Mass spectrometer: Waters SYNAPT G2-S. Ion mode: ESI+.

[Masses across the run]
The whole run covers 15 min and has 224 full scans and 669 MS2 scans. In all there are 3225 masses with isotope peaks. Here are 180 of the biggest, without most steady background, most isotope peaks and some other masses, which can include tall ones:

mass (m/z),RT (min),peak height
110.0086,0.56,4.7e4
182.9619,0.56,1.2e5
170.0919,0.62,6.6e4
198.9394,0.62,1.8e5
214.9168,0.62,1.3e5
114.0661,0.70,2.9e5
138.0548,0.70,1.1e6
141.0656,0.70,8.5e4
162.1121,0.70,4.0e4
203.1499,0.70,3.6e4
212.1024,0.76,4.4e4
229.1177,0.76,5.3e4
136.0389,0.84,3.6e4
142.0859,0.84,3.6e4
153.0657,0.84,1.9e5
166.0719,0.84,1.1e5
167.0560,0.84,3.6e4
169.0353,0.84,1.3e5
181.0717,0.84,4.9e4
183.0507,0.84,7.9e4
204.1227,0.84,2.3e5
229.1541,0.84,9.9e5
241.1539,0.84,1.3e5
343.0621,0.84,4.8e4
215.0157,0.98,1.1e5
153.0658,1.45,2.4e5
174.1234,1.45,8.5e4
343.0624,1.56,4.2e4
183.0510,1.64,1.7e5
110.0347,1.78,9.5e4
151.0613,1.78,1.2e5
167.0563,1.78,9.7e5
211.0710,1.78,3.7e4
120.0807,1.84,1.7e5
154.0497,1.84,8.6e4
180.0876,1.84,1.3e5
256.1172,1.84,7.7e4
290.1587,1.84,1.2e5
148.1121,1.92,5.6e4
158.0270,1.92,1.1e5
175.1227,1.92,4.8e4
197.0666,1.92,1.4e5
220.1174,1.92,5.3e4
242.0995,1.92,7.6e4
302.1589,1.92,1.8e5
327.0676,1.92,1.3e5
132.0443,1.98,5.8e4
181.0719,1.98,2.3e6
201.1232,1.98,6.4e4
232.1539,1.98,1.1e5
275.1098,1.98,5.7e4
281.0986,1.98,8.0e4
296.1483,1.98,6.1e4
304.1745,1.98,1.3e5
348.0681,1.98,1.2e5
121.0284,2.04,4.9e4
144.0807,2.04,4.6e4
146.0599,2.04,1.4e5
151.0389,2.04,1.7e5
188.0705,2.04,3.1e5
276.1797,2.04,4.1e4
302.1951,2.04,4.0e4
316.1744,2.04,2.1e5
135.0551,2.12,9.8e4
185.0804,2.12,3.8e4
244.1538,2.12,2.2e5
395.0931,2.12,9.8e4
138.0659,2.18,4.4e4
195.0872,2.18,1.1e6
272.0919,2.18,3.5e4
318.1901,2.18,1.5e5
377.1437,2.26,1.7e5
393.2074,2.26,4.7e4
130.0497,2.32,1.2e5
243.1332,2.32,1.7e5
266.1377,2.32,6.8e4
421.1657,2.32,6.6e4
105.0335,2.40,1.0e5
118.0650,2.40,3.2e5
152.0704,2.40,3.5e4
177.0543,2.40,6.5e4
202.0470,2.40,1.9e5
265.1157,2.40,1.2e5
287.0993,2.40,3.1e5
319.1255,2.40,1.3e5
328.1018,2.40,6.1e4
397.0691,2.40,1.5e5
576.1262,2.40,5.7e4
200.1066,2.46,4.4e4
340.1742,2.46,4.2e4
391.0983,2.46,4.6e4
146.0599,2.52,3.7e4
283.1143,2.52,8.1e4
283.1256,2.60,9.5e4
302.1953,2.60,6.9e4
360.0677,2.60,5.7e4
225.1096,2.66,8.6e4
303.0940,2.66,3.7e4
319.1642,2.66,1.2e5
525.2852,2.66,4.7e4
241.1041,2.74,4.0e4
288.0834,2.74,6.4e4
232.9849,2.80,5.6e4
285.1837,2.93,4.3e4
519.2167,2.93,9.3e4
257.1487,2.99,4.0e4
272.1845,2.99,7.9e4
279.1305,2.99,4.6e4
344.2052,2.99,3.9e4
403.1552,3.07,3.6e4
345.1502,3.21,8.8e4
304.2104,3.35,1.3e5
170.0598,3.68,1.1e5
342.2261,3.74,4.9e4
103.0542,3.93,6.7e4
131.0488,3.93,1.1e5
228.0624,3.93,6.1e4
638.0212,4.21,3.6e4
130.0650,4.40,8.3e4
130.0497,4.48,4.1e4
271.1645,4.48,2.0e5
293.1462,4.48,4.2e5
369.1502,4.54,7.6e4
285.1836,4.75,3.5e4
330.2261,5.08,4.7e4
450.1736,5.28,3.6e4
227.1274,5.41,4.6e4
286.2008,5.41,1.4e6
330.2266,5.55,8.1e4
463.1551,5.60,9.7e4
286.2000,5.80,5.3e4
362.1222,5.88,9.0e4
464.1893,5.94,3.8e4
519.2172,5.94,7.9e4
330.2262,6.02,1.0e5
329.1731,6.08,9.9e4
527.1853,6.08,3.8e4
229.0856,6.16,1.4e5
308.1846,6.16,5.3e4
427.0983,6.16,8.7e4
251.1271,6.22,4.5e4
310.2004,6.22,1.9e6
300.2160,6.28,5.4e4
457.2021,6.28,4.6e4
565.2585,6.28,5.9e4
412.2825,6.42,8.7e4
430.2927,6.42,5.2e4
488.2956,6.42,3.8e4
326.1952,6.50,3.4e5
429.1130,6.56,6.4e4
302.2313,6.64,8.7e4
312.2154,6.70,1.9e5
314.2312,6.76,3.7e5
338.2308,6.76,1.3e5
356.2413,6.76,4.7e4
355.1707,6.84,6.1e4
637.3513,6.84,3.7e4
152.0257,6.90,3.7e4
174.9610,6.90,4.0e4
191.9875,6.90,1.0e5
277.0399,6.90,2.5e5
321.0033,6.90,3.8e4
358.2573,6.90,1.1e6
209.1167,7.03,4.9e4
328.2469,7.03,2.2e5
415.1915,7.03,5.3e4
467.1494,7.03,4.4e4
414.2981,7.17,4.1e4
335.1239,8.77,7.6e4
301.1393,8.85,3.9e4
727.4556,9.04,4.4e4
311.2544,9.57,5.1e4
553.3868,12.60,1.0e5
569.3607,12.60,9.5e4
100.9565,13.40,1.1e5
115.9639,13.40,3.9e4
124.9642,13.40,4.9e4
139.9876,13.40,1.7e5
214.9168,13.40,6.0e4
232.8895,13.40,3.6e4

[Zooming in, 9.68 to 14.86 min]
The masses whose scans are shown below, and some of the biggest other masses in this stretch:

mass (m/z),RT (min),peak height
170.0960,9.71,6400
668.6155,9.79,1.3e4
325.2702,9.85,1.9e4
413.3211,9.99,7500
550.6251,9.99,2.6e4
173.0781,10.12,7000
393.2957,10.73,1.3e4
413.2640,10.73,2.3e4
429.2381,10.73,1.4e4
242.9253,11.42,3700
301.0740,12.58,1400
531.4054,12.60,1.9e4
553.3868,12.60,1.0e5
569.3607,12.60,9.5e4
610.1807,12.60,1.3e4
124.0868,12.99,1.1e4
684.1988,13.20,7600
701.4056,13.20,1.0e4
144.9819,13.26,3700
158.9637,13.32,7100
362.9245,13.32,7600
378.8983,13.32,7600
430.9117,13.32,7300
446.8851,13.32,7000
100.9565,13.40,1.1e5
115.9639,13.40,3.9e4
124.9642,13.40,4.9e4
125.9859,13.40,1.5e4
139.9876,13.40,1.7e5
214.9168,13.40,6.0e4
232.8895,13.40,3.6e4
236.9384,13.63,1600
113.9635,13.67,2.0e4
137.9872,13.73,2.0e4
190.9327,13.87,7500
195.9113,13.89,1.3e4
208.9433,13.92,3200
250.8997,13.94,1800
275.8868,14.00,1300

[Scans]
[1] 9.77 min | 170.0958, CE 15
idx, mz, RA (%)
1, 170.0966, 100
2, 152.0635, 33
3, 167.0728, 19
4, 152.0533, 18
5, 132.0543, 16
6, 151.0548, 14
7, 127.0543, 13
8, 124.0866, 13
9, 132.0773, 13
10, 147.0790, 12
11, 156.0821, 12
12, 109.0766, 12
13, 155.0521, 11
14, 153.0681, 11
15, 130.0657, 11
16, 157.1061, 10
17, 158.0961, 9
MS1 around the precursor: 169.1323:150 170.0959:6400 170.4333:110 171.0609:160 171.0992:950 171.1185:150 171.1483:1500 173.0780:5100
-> Ion formula probably C12H12N+.

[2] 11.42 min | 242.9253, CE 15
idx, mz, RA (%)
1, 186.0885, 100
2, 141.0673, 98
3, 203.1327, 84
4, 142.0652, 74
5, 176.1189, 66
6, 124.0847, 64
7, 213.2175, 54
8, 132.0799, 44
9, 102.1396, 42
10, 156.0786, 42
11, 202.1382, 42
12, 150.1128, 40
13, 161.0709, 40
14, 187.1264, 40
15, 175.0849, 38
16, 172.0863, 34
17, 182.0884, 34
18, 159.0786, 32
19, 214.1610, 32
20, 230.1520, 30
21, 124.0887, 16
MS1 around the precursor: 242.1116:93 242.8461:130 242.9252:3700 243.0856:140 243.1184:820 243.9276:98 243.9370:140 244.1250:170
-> Formula: undetermined. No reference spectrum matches.

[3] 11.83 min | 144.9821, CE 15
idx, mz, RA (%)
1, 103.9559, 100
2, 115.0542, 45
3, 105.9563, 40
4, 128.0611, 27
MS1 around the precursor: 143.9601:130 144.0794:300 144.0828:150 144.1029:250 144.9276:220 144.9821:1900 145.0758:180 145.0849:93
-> Ion formula probably C5H2N2NaS+. This scan alone may not settle the call. Some main peaks are unassigned, so the spectrum may be mixed. The spectrum may be mixed.

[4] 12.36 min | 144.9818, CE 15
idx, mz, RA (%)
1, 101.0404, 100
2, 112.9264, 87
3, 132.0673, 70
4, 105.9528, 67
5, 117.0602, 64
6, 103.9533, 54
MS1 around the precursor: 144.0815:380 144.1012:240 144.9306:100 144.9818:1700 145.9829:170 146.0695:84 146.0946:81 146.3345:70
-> Ion formula probably C5H2N2NaS+. This scan alone may not settle the call. Some main peaks are unassigned, so the spectrum may be mixed.

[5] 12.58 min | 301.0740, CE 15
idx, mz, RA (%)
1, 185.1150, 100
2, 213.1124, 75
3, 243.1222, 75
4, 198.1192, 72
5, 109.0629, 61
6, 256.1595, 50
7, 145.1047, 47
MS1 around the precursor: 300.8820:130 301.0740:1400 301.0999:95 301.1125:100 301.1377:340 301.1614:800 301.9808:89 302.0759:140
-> Composition C18H15NaOP+; not identified further. Another ion of the same compound would help confirm this. Some main peaks are unassigned, so the spectrum may be mixed. The spectrum may be mixed.

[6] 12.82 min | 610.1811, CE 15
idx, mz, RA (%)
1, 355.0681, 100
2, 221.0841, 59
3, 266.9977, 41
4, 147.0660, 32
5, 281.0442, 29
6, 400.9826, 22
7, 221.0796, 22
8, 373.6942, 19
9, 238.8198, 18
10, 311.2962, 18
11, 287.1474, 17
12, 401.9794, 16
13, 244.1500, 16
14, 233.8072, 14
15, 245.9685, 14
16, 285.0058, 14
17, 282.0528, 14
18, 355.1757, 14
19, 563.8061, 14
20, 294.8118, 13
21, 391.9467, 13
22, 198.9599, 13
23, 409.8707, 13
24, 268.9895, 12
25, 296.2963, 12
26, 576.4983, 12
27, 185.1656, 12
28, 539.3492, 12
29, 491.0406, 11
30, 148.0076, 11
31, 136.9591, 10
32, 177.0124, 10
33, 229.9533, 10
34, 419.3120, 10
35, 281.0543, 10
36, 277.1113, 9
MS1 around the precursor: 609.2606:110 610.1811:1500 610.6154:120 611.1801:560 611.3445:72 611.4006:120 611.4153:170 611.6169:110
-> Likely siloxane background ion. This scan alone may not settle the call. Estimated probability 0.93.

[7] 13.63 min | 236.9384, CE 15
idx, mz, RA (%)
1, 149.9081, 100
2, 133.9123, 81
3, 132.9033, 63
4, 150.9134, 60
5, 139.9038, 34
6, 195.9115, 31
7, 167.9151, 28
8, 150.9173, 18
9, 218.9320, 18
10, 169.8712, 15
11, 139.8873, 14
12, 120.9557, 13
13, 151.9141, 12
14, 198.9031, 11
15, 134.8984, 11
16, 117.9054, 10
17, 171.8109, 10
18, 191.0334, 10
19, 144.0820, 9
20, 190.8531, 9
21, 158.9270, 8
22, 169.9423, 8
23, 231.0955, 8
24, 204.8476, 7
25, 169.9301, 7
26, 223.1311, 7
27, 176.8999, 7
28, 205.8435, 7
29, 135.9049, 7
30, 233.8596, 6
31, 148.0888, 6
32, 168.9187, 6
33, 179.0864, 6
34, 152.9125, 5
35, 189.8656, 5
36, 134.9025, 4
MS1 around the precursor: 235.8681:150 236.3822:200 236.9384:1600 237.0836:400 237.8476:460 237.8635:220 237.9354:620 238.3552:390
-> Likely inorganic or metal-containing ion. This scan alone may not settle the call. Estimated probability 0.78. The spectrum may be mixed.

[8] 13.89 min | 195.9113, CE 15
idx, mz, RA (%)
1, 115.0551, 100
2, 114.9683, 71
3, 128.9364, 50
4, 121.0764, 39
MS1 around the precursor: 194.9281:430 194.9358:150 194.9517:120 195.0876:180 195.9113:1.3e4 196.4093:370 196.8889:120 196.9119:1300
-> Likely inorganic or metal-containing ion. This scan alone may not settle the call. Estimated probability 0.78.

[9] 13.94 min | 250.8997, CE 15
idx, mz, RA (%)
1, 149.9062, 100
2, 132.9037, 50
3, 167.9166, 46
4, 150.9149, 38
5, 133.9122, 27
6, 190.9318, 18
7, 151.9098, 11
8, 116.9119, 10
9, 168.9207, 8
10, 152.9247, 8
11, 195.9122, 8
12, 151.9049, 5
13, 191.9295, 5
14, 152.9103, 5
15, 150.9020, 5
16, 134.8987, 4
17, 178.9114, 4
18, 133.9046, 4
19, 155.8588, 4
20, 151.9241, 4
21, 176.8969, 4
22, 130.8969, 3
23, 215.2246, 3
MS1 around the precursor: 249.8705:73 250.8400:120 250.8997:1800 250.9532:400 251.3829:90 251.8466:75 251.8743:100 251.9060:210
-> Likely inorganic or metal-containing ion. Estimated probability 0.80.

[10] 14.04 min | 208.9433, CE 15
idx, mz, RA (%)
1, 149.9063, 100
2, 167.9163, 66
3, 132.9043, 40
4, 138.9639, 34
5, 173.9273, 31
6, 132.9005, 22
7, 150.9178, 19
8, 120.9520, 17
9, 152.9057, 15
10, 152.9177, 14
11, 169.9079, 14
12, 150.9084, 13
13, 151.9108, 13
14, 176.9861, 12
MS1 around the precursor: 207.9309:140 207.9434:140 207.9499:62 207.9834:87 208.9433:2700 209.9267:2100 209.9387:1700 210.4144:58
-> Likely inorganic or metal-containing ion. Estimated probability 0.80.

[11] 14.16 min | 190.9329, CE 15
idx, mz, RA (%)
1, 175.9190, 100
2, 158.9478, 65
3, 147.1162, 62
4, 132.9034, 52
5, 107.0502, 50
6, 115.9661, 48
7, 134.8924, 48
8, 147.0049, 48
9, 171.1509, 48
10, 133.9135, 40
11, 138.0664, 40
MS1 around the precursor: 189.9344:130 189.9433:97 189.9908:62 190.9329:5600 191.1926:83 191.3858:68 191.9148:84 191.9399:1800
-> Likely inorganic or metal-containing ion. This scan alone may not settle the call. Estimated probability 0.78.

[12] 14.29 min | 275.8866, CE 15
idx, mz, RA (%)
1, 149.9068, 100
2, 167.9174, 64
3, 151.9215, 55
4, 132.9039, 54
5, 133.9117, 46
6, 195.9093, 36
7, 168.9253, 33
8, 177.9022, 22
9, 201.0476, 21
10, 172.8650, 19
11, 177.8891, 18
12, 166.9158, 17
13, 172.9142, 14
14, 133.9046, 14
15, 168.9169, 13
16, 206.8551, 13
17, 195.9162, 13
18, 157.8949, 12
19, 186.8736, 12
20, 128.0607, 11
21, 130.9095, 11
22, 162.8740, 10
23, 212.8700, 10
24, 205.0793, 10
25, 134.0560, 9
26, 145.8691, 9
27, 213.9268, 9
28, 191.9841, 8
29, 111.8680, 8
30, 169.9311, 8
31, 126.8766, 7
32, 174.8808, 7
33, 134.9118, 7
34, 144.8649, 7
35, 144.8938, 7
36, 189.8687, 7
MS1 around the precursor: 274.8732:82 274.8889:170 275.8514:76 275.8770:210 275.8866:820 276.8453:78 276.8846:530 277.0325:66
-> Ion formula probably C4H4BrN3NaOS2+. Some main peaks are unassigned, so the spectrum may be mixed.

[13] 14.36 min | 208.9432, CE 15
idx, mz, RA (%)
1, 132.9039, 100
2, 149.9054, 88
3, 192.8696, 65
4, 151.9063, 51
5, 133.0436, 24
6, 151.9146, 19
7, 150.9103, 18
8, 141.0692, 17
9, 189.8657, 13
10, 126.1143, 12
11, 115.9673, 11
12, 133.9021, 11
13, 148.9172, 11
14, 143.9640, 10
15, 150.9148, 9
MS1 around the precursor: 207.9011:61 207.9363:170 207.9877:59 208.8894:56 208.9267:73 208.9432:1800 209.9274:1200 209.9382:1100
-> Likely inorganic or metal-containing ion. This scan alone may not settle the call. Estimated probability 0.78.

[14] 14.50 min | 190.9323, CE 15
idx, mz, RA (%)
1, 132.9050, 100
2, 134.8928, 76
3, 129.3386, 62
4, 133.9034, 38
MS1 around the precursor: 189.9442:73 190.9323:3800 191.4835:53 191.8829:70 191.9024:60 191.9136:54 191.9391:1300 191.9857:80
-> Likely inorganic or metal-containing ion. Estimated probability 0.80.

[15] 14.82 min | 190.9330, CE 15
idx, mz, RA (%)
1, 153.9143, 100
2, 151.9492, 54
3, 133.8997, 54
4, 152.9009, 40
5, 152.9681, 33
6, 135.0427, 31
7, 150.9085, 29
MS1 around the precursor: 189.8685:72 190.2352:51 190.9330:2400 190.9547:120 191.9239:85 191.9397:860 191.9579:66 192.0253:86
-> Likely inorganic or metal-containing ion. This scan alone may not settle the call. Estimated probability 0.78.

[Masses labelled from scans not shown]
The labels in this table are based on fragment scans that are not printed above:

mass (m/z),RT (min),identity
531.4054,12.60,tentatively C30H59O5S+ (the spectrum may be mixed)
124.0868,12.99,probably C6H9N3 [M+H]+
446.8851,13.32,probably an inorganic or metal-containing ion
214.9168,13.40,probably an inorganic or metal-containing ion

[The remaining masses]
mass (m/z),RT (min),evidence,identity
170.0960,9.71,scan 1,tentatively C12H12N+
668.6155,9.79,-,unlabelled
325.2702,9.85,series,"likely a PEG-type polymer or detergent, in a series with steps of C2H4O"
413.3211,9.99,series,"likely a PEG-type polymer or detergent, in a series with steps of C2H4O"
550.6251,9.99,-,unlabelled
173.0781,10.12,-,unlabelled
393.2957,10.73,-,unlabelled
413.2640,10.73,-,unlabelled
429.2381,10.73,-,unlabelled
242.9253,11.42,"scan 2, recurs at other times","unlabelled (perhaps background, or a peak's tail)"
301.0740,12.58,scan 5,probably C18H15NaOP+ (the spectrum may be mixed)
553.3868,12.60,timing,probably [M+Na]+ of the molecule that gives 531.4054 (tentatively C30H58O5S)
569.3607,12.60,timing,probably [M+K]+ of the molecule that gives 531.4054 (tentatively C30H58O5S)
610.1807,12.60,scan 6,probably a siloxane background ion
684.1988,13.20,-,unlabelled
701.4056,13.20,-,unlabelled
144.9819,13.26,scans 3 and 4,tentatively C5H2N2NaS+ (the spectrum may be mixed)
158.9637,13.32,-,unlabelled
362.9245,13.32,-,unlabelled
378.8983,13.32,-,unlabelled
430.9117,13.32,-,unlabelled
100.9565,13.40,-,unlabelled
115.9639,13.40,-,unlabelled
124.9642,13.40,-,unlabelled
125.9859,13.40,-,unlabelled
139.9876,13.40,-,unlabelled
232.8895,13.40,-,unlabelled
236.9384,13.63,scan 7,probably an inorganic or metal-containing ion
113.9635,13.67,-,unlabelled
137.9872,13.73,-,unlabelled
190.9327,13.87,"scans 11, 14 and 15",probably an inorganic or metal-containing ion
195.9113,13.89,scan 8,probably an inorganic or metal-containing ion
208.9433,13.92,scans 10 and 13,probably an inorganic or metal-containing ion
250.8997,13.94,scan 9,probably an inorganic or metal-containing ion
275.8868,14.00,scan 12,tentatively C4H4BrN3NaOS2+ (the spectrum may be mixed)

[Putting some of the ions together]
- At 12.60 min, 3 masses probably come from one molecule, C30H58O5S: 531.4054 [M+H]+, 553.3868 [M+Na]+ and 569.3607 [M+K]+.